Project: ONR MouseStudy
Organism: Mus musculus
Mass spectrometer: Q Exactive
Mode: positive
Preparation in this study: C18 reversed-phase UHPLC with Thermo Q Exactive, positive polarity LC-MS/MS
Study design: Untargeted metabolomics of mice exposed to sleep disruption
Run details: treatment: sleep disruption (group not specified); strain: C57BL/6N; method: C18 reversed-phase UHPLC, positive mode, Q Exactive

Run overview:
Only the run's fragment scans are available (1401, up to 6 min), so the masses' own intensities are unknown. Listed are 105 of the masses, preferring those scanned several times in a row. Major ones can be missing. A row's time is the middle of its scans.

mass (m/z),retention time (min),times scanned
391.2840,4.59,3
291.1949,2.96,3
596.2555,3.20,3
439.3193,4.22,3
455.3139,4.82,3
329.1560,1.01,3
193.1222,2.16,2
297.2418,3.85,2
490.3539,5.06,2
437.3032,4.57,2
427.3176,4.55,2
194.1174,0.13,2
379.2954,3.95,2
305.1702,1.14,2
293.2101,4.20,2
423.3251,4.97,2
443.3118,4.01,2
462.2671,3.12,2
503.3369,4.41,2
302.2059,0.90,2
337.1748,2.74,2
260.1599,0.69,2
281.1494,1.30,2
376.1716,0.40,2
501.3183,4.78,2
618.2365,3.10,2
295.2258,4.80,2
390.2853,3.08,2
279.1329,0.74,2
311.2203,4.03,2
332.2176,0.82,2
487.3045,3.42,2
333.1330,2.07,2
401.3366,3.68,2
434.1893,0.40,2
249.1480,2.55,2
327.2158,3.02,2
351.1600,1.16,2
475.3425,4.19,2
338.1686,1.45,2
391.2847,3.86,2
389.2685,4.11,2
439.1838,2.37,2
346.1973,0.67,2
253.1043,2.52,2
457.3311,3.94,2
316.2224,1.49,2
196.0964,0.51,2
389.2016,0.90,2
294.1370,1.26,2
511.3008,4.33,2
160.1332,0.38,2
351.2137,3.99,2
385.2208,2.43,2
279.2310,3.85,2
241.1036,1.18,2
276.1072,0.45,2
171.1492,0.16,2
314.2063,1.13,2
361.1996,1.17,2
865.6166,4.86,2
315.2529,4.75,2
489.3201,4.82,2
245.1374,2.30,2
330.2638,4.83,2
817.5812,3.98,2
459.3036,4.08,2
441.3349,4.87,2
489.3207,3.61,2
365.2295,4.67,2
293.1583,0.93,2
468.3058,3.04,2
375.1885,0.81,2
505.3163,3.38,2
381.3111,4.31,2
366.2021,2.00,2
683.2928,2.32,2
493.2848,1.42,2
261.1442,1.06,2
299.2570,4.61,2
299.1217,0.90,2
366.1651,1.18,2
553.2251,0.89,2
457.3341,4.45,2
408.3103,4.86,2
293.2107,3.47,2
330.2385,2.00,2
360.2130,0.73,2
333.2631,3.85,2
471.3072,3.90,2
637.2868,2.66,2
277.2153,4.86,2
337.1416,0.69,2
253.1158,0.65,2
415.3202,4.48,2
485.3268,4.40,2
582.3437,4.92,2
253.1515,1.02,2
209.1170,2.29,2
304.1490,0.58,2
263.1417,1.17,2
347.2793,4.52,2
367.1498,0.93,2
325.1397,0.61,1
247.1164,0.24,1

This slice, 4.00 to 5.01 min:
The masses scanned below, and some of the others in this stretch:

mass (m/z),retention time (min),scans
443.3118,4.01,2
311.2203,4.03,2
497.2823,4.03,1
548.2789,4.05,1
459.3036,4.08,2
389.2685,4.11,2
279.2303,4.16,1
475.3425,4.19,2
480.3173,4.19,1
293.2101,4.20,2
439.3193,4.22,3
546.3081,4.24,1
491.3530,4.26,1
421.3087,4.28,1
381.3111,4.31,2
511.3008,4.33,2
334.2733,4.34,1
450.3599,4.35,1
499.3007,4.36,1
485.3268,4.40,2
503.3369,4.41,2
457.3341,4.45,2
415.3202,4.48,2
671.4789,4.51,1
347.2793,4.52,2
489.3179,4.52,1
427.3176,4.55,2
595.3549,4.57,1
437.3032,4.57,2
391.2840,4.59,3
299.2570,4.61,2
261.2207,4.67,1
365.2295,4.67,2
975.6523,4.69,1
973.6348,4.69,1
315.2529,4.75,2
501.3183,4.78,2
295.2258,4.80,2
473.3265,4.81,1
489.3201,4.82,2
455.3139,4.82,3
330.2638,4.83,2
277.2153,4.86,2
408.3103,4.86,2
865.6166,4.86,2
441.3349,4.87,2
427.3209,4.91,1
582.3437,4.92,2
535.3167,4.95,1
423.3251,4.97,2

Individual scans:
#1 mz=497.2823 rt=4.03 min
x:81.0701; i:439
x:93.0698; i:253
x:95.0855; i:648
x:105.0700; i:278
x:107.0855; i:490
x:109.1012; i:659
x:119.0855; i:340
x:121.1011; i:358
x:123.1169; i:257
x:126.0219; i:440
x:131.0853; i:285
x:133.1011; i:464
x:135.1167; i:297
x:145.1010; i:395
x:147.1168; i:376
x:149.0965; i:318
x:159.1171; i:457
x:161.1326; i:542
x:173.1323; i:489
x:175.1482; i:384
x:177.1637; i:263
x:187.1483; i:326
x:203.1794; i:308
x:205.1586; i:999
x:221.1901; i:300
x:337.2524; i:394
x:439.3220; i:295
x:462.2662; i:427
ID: By mass alone: 173.1323 C13H17+, 161.1326 C12H17+, 159.1171 C12H15+, 149.0965 C10H13O+, 147.1168 C11H15+, 145.1010 C11H13+, 135.1167 C10H15+, 131.0853 C10H11+, 123.1169 C9H15+, 119.0855 C9H11+, 109.1012 C8H13+, 107.0855 C8H11+, 105.0700 C8H9+, 95.0855 C7H11+, 93.0698 C7H9+, 81.0701 C6H9+.

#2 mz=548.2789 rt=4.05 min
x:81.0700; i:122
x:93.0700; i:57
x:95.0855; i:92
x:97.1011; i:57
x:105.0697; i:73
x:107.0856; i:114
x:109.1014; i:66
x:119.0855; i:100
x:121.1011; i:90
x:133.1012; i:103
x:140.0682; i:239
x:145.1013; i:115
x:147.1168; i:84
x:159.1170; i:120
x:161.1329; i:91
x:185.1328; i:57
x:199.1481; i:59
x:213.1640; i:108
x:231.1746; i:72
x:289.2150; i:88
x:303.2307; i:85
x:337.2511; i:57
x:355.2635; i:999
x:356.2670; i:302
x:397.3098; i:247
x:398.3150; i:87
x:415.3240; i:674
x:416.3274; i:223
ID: By mass alone: 161.1329 C12H17+, 159.1170 C12H15+, 147.1168 C11H15+, 145.1013 C11H13+, 119.0855 C9H11+, 109.1014 C8H13+, 107.0856 C8H11+, 105.0697 C8H9+, 97.1011 C7H13+, 95.0855 C7H11+, 93.0700 C7H9+, 81.0700 C6H9+.

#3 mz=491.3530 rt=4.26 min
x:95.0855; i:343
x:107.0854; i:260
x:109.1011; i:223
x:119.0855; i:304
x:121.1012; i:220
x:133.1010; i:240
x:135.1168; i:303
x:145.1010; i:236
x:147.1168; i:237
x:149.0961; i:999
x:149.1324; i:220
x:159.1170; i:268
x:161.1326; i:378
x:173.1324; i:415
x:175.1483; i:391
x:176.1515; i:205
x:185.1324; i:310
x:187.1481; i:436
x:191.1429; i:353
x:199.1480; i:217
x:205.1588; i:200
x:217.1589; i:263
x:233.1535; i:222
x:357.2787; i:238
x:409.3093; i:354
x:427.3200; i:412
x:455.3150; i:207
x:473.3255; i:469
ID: Likely formula C29H44O5 ([M+NH4]+, ion C29H48NO5+). The selected precursor is its M+1 isotope peak.

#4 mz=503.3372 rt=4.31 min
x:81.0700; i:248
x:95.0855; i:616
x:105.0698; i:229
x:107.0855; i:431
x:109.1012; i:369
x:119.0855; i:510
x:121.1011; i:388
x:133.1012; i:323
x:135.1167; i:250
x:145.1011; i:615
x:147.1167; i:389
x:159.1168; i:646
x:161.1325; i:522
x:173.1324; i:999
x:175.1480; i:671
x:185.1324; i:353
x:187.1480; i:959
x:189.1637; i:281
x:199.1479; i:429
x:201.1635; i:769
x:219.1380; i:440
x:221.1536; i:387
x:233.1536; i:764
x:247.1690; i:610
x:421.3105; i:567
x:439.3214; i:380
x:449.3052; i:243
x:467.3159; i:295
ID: C30H46O6, [M+H]+: ilexgeninA or an isomer (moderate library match). CC1CCC2(C(=O)O)CCC3(C)C(=CCC4C5(C)CCC(O)C(C)(C(=O)O)C5CCC43C)C2C1(C)O. Belongs to Lipids and lipid-like molecules / Prenol lipids.
Assigned peaks: 467.3159 C30H43O4+ (2 H2O lost); 439.3214 C29H43O3+ (CH2O2 + H2O lost); 421.3105 C29H41O2+; 247.1690 C16H23O2+; 221.1536 C14H21O2+; 219.1380 C14H19O2+; 201.1635 C15H21+; 199.1479 C15H19+; 189.1637 C14H21+; 187.1480 C14H19+; 185.1324 C14H17+; 175.1480 C13H19+; 173.1324 C13H17+; 161.1325 C12H17+; 159.1168 C12H15+; 147.1167 C11H15+; 145.1011 C11H13+; 135.1167 C10H15+; 119.0855 C9H11+; 109.1012 C8H13+; 107.0855 C8H11+; 105.0698 C8H9+; 95.0855 C7H11+; 81.0700 C6H9+

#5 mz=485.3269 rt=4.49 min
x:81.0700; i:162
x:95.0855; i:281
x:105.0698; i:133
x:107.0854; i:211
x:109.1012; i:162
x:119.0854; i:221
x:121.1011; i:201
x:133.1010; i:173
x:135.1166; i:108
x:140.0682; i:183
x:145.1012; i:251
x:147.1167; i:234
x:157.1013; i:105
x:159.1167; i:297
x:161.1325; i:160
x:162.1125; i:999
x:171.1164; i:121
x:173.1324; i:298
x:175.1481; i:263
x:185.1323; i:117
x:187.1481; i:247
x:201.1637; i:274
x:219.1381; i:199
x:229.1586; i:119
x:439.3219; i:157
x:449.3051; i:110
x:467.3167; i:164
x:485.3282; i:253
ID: Comes out with scan 4, and the two masses fit one molecule, C30H46O6, as [M+H]+ there and [M+H-H2O]+ here. So this ion is probably C30H45O5+.
Assigned peaks: 485.3282 precursor; 467.3167 C30H43O4+ (H2O lost); 449.3051 C30H41O3+ (2 H2O lost); 439.3219 C29H43O3+ (CH2O2 lost); 229.1586 C16H21O+; 219.1381 C14H19O2+; 201.1637 C15H21+; 187.1481 C14H19+; 185.1323 C14H17+; 175.1481 C13H19+; 173.1324 C13H17+; 171.1164 C13H15+; 161.1325 C12H17+; 159.1167 C12H15+; 157.1013 C12H13+; 147.1167 C11H15+; 145.1012 C11H13+; 135.1166 C10H15+; 119.0854 C9H11+; 109.1012 C8H13+; 107.0854 C8H11+; 105.0698 C8H9+; 95.0855 C7H11+; 81.0700 C6H9+

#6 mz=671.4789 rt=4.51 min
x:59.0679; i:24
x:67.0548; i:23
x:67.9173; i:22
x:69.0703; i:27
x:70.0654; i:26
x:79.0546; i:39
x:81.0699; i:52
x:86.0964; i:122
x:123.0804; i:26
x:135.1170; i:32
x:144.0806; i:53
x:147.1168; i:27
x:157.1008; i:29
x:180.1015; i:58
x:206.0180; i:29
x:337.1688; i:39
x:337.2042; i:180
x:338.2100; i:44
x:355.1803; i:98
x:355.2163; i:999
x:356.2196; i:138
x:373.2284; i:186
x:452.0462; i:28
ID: By mass alone: 144.0806 C10H10N+, 86.0964 C5H12N+, 81.0699 C6H9+.

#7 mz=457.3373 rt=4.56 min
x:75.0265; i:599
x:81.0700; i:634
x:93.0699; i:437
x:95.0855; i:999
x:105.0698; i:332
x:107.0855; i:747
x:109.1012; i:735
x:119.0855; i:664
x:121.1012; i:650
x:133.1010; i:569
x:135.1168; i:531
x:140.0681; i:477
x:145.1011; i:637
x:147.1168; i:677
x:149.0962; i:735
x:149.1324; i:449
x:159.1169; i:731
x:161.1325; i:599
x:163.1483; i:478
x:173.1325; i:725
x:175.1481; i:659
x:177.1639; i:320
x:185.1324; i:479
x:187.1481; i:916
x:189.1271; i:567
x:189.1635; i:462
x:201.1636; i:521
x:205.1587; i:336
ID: Tentative composition C23H45N4O5+. The call may need more than this one scan.
Assigned peaks: 205.1587 C14H21O+; 201.1636 C15H21+; 189.1635 C14H21+; 189.1271 C13H17O+; 187.1481 C14H19+; 185.1324 C14H17+; 177.1639 C13H21+; 175.1481 C13H19+; 173.1325 C13H17+; 163.1483 C12H19+; 161.1325 C12H17+; 159.1169 C12H15+; 149.1324 C11H17+; 149.0962 C10H13O+; 147.1168 C11H15+; 145.1011 C11H13+; 135.1168 C10H15+; 119.0855 C9H11+; 109.1012 C8H13+; 107.0855 C8H11+; 105.0698 C8H9+; 95.0855 C7H11+; 93.0699 C7H9+; 81.0700 C6H9+

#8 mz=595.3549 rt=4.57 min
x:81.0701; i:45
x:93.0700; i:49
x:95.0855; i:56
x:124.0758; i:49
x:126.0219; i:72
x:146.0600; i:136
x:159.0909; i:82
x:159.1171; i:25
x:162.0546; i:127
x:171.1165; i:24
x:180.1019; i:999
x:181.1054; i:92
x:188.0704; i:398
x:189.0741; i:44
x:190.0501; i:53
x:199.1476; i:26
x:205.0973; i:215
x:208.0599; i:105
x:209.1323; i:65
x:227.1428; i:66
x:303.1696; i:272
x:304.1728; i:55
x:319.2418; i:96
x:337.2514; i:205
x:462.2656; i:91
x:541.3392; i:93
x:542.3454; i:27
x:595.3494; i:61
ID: By mass alone: 159.0909 C10H11N2+, 95.0855 C7H11+.

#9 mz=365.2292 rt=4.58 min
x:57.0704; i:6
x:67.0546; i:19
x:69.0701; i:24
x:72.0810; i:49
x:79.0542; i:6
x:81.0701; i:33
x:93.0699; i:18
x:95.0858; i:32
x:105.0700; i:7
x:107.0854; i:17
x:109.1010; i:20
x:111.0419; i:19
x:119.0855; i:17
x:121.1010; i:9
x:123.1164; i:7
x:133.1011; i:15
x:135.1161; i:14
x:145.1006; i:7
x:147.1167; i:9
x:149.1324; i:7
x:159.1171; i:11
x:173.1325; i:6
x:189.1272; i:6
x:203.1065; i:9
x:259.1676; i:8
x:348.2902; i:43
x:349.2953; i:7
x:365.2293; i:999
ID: Tentative composition C19H34NaO5+.
Assigned peaks: 365.2293 precursor; 189.1272 C13H17O+; 173.1325 C13H17+; 159.1171 C12H15+; 149.1324 C11H17+; 147.1167 C11H15+; 145.1006 C11H13+; 135.1161 C10H15+; 123.1164 C9H15+; 119.0855 C9H11+; 111.0419 C4H8NaO2+; 109.1010 C8H13+; 107.0854 C8H11+; 105.0700 C8H9+; 95.0858 C7H11+; 93.0699 C7H9+; 81.0701 C6H9+; 79.0542 C6H7+; 69.0701 C5H9+; 67.0546 C5H7+; 57.0704 C4H9+

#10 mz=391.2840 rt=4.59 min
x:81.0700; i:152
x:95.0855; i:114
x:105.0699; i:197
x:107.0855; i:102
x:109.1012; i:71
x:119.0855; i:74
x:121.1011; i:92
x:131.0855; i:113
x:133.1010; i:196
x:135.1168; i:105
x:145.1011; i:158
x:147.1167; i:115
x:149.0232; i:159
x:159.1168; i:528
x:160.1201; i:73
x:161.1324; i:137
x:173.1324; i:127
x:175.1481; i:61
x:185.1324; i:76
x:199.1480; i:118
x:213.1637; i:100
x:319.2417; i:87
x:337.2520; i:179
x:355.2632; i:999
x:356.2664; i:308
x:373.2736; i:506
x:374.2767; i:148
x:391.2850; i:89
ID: [M+H-H2O]+ of C24H40O5; probably cholic acid, CC(CCC(=O)O)C1CCC2C3C(O)CC4CC(O)CCC4(C)C3CC(O)C12C or a near isomer. Likely class: Steroids and steroid derivatives.
Assigned peaks: 391.2850 precursor; 373.2736 C24H37O3+ (H2O lost); 355.2632 C24H35O2+ (2 H2O lost); 337.2520 C24H33O+ (3 H2O lost); 319.2417 C24H31+; 213.1637 C16H21+; 199.1480 C15H19+; 185.1324 C14H17+; 175.1481 C13H19+; 173.1324 C13H17+; 161.1324 C12H17+; 159.1168 C12H15+; 149.0232 C8H5O3+; 147.1167 C11H15+; 145.1011 C11H13+; 135.1168 C10H15+; 131.0855 C10H11+; 119.0855 C9H11+; 109.1012 C8H13+; 107.0855 C8H11+; 105.0699 C8H9+; 95.0855 C7H11+; 81.0700 C6H9+
Ranked candidates: cholic acid, CC(CCC(=O)O)C1CCC2C3C(O)CC4CC(O)CCC4(C)C3CC(O)C12C as [M+H-H2O]+: 35%; CC(CCC(=O)O)C1CCC2C3CCC4CC(O)CCC4(C)C34OC4CC12C as [M+H]+: 4%; 3beta-Hydroxy-11-oxo-5beta-cholan-24-oic Acid, CC(CCC(=O)O)C1CCC2C3CCC4CC(O)CCC4(C)C3C(=O)CC12C as [M+H]+: 4%; CC(CCC(=O)O)C1CCC2C3C(O)CC4CC(O)CCC4(C)C3C(O)CC12C as [M+H-H2O]+: 4%; 3alpha,12alpha,15alpha-Trihydroxy-5beta-cholan-24-oic Acid, CC(CCC(=O)O)C1CC(O)C2C3CCC4CC(O)CCC4(C)C3CC(O)C12C as [M+H-H2O]+: 4%; none of these: 49%

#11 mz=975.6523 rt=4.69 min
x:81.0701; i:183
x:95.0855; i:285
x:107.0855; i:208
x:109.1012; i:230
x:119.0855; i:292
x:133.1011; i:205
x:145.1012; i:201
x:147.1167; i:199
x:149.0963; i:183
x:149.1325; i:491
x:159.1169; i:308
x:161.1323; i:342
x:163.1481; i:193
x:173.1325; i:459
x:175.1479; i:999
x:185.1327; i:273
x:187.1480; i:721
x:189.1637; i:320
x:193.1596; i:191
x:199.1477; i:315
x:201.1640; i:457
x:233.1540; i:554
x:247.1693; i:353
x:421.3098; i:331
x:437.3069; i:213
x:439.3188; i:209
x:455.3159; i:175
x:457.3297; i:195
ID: By mass alone: 173.1325 C13H17+, 163.1481 C12H19+, 161.1323 C12H17+, 159.1169 C12H15+, 149.1325 C11H17+, 149.0963 C10H13O+, 147.1167 C11H15+, 145.1012 C11H13+, 119.0855 C9H11+, 109.1012 C8H13+, 107.0855 C8H11+, 95.0855 C7H11+, 81.0701 C6H9+.

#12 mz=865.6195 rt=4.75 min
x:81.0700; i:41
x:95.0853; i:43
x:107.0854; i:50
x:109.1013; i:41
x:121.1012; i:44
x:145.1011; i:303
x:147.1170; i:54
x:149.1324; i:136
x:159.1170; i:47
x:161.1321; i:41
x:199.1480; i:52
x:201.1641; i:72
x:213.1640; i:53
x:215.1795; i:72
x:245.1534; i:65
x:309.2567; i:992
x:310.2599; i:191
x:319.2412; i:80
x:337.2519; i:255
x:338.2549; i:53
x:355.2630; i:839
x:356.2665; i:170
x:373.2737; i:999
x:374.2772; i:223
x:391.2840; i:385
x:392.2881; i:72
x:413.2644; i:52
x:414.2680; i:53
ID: By mass alone: 149.1324 C11H17+, 147.1170 C11H15+, 145.1011 C11H13+, 107.0854 C8H11+.

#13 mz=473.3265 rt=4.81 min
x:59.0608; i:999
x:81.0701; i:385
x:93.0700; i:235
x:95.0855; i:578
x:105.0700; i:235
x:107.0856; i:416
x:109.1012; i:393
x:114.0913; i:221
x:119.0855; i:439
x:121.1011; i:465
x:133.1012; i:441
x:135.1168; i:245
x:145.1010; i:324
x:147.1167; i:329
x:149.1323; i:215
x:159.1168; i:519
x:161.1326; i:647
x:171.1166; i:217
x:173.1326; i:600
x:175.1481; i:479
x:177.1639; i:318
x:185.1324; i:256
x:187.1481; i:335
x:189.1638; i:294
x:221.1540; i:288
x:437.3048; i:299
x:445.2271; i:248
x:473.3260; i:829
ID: Likely formula C29H44O5 ([M+H]+, ion C29H45O5+).
Assigned peaks: 473.3260 precursor; 437.3048 C29H41O3+ (2 H2O lost); 221.1540 C14H21O2+; 189.1638 C14H21+; 187.1481 C14H19+; 185.1324 C14H17+; 177.1639 C13H21+; 175.1481 C13H19+; 173.1326 C13H17+; 171.1166 C13H15+; 161.1326 C12H17+; 159.1168 C12H15+; 149.1323 C11H17+; 147.1167 C11H15+; 145.1010 C11H13+; 135.1168 C10H15+; 119.0855 C9H11+; 109.1012 C8H13+; 107.0856 C8H11+; 105.0700 C8H9+; 95.0855 C7H11+; 93.0700 C7H9+; 81.0701 C6H9+

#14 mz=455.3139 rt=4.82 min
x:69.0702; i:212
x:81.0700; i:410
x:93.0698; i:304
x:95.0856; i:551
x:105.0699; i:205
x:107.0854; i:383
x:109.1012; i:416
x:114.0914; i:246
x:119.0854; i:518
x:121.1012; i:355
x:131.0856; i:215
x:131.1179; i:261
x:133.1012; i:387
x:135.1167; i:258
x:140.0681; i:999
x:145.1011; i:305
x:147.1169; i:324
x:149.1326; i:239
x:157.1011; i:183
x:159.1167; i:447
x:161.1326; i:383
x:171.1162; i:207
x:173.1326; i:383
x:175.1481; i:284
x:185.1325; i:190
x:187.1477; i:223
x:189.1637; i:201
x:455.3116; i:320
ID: Composition C29H43O4+; not identified further.
Assigned peaks: 455.3116 precursor; 189.1637 C14H21+; 187.1477 C14H19+; 185.1325 C14H17+; 175.1481 C13H19+; 173.1326 C13H17+; 171.1162 C13H15+; 161.1326 C12H17+; 159.1167 C12H15+; 157.1011 C12H13+; 149.1326 C11H17+; 147.1169 C11H15+; 145.1011 C11H13+; 135.1167 C10H15+; 131.0856 C10H11+; 119.0854 C9H11+; 109.1012 C8H13+; 107.0854 C8H11+; 105.0699 C8H9+; 95.0856 C7H11+; 93.0698 C7H9+; 81.0700 C6H9+; 69.0702 C5H9+

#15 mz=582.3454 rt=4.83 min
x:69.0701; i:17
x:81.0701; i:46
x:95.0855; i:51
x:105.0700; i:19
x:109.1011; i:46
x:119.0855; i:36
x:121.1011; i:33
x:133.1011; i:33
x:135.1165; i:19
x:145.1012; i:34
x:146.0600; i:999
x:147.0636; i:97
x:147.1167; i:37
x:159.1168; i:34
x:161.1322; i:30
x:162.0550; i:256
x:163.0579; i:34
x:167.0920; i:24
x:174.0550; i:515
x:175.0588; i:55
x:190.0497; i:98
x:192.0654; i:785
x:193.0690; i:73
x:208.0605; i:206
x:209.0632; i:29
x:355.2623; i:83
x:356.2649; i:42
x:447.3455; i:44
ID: Tentative composition C34H48NO7+.
Assigned peaks: 355.2623 C24H35O2+; 208.0605 C10H10NO4+; 192.0654 C10H10NO3+; 190.0497 C10H8NO3+; 174.0550 C10H8NO2+; 162.0550 C9H8NO2+; 146.0600 C9H8NO+; 109.1011 C8H13+; 95.0855 C7H11+; 81.0701 C6H9+
Ranked candidates for C34H47NO7 [M+H]+: CC(CCC(=O)O)C1CCC2C3C(O)CC4CC(OC(=O)CC5C(=O)Nc6ccccc65)CCC4(C)C3CC(O)C12C (in silico): 15%; none of these: 85%

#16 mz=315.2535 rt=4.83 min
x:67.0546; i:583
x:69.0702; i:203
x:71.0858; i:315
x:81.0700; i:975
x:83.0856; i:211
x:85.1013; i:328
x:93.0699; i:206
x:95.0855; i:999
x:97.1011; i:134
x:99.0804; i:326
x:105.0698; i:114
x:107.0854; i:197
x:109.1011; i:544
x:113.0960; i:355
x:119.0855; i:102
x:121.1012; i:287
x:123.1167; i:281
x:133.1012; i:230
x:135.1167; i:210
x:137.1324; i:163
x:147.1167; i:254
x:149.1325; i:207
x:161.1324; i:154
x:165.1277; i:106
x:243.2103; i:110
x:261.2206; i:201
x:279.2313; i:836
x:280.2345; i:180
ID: Likely formula C18H34O4 ([M+H]+, ion C18H35O4+). Likely class: Fatty Acyls.
Assigned peaks: 279.2313 C18H31O2+ (2 H2O lost); 261.2206 C18H29O+ (3 H2O lost); 243.2103 C18H27+; 165.1277 C11H17O+; 161.1324 C12H17+; 149.1325 C11H17+; 147.1167 C11H15+; 137.1324 C10H17+; 135.1167 C10H15+; 123.1167 C9H15+; 119.0855 C9H11+; 113.0960 C7H13O+; 109.1011 C8H13+; 107.0854 C8H11+; 105.0698 C8H9+; 99.0804 C6H11O+; 97.1011 C7H13+; 95.0855 C7H11+; 93.0699 C7H9+; 85.1013 C6H13+; 83.0856 C6H11+; 81.0700 C6H9+; 71.0858 C5H11+; 69.0702 C5H9+; 67.0546 C5H7+

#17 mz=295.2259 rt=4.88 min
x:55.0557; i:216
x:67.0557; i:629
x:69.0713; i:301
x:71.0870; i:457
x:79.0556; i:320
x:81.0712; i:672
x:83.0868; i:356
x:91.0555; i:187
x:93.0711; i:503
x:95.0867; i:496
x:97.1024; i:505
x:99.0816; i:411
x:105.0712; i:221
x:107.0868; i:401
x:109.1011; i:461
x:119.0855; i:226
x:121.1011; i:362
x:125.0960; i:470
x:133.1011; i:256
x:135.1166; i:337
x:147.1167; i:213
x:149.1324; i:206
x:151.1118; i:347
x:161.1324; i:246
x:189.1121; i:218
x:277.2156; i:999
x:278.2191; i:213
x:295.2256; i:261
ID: Composition C18H31O3+; not identified further. This scan alone may not settle the call.

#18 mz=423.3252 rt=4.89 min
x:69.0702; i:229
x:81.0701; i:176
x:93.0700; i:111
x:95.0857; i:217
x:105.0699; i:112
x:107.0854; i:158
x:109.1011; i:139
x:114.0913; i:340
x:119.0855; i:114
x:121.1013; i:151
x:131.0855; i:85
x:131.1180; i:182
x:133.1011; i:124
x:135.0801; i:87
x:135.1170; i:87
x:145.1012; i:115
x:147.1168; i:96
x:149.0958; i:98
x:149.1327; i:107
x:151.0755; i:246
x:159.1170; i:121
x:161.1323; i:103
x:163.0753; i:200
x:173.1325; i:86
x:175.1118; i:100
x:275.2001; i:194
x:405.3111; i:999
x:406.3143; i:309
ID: Composition C29H43O2+; not identified further. This scan alone may not settle the call.
Assigned peaks: 275.2001 C18H27O2+; 175.1118 C12H15O+; 173.1325 C13H17+; 163.0753 C10H11O2+; 161.1323 C12H17+; 159.1170 C12H15+; 151.0755 C9H11O2+; 149.1327 C11H17+; 149.0958 C10H13O+; 147.1168 C11H15+; 145.1012 C11H13+; 135.1170 C10H15+; 135.0801 C9H11O+; 131.0855 C10H11+; 119.0855 C9H11+; 109.1011 C8H13+; 107.0854 C8H11+; 105.0699 C8H9+; 95.0857 C7H11+; 93.0700 C7H9+; 81.0701 C6H9+; 69.0702 C5H9+

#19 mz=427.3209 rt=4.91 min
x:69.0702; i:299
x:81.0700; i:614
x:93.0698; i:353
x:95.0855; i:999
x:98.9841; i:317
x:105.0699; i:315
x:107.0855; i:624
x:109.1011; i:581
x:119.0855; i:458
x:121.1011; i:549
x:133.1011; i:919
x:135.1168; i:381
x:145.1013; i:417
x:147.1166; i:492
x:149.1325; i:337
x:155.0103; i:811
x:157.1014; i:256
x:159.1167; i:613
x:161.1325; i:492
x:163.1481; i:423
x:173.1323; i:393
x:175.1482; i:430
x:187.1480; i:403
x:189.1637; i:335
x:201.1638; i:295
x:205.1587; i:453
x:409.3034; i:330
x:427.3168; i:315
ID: Tentative composition C28H43O3+.
Assigned peaks: 427.3168 precursor; 205.1587 C14H21O+; 201.1638 C15H21+; 189.1637 C14H21+; 187.1480 C14H19+; 175.1482 C13H19+; 173.1323 C13H17+; 163.1481 C12H19+; 161.1325 C12H17+; 159.1167 C12H15+; 157.1014 C12H13+; 149.1325 C11H17+; 147.1166 C11H15+; 145.1013 C11H13+; 135.1168 C10H15+; 119.0855 C9H11+; 109.1011 C8H13+; 107.0855 C8H11+; 105.0699 C8H9+; 95.0855 C7H11+; 93.0698 C7H9+; 81.0700 C6H9+; 69.0702 C5H9+

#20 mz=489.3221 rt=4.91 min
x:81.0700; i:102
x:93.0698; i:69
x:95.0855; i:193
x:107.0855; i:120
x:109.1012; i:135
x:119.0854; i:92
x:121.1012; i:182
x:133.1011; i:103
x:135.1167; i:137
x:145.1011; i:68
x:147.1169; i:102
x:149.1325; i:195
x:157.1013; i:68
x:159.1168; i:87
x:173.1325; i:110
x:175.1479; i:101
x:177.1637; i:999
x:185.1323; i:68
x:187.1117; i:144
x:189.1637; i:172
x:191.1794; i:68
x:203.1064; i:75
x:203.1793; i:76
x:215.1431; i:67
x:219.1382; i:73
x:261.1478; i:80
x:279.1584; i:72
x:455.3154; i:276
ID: Tentative composition C29H45O6+. This ion alone may not settle the call.
Assigned peaks: 279.1584 C16H23O4+; 261.1478 C16H21O3+; 219.1382 C14H19O2+; 215.1431 C15H19O+; 203.1793 C15H23+; 203.1064 C13H15O2+; 191.1794 C14H23+; 189.1637 C14H21+; 187.1117 C13H15O+; 185.1323 C14H17+; 177.1637 C13H21+; 175.1479 C13H19+; 173.1325 C13H17+; 159.1168 C12H15+; 157.1013 C12H13+; 149.1325 C11H17+; 147.1169 C11H15+; 145.1011 C11H13+; 135.1167 C10H15+; 119.0854 C9H11+; 109.1012 C8H13+; 107.0855 C8H11+; 95.0855 C7H11+; 93.0698 C7H9+; 81.0700 C6H9+

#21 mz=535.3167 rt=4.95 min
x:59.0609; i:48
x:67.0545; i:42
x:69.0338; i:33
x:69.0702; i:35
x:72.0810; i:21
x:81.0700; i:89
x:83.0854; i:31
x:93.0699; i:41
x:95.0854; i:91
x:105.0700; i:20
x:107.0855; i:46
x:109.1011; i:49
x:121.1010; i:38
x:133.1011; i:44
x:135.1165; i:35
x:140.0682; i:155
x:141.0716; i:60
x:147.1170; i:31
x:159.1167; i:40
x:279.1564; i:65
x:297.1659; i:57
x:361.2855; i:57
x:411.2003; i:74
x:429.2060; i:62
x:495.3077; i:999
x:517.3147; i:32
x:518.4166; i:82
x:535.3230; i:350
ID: By mass alone: 95.0854 C7H11+, 81.0700 C6H9+.

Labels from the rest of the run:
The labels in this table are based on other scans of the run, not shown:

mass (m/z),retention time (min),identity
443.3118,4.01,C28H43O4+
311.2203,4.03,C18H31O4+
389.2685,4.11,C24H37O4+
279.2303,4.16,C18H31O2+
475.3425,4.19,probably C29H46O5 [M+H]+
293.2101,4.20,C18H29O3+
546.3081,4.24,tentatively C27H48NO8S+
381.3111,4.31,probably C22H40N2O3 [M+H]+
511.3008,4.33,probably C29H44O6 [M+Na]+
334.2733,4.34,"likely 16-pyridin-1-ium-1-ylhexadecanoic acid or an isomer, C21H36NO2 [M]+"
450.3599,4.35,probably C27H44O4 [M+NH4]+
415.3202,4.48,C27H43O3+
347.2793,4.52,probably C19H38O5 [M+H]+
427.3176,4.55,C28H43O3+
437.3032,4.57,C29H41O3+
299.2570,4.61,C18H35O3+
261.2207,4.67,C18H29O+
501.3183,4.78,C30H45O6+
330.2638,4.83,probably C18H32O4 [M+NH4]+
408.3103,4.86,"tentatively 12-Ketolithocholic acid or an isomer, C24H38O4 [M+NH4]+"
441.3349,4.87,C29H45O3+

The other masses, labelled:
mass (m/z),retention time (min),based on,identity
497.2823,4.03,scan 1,unknown
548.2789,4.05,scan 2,unknown
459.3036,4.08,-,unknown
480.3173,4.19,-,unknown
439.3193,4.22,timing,probably [M+H-2H2O]+ of the molecule that gives 475.3425 (C29H46O5)
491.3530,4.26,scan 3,perhaps an isotope peak of C29H48NO5+
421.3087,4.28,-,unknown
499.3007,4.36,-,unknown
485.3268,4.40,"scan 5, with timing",probably [M+H-H2O]+ of the molecule that gives 503.3369 (tentatively ilexgeninA or an isomer)
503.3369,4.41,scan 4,"tentatively ilexgeninA or an isomer, C30H46O6 [M+H]+"
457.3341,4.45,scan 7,tentatively C23H45N4O5+
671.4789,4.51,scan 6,unknown
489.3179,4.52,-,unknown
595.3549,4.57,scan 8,unknown
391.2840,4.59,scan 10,"likely cholic acid or an isomer, C24H40O5 [M+H-H2O]+"
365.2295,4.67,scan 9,tentatively C19H34NaO5+
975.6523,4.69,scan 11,unknown
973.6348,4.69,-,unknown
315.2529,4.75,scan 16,probably C18H34O4 [M+H]+
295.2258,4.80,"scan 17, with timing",probably [M+H-H2O]+ of the molecule that gives 330.2638 (C18H32O4)
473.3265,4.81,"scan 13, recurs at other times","probably C29H44O5 [M+H]+ (perhaps background, or a peak's tail)"
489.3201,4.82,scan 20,tentatively C29H45O6+
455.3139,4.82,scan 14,C29H43O4+
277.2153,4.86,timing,probably [M+H-2H2O]+ of the molecule that gives 330.2638 (C18H32O4)
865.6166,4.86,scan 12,unknown
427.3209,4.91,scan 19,tentatively C28H43O3+
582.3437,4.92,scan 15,tentatively C34H48NO7+
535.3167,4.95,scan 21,unknown
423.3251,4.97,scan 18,probably C29H43O2+

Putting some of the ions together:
- At 4.19 min, 2 masses probably come from one molecule, C29H46O5: 475.3425 [M+H]+ and 439.3193 [M+H-2H2O]+.
- At 4.41 min, 2 masses probably come from one molecule, tentatively ilexgeninA or an isomer (C30H46O6): 503.3369 [M+H]+ and 485.3268 [M+H-H2O]+.
- At 4.83 min, 3 masses probably come from one molecule, C18H32O4: 330.2638 [M+NH4]+, 295.2258 [M+H-H2O]+ and 277.2153 [M+H-2H2O]+.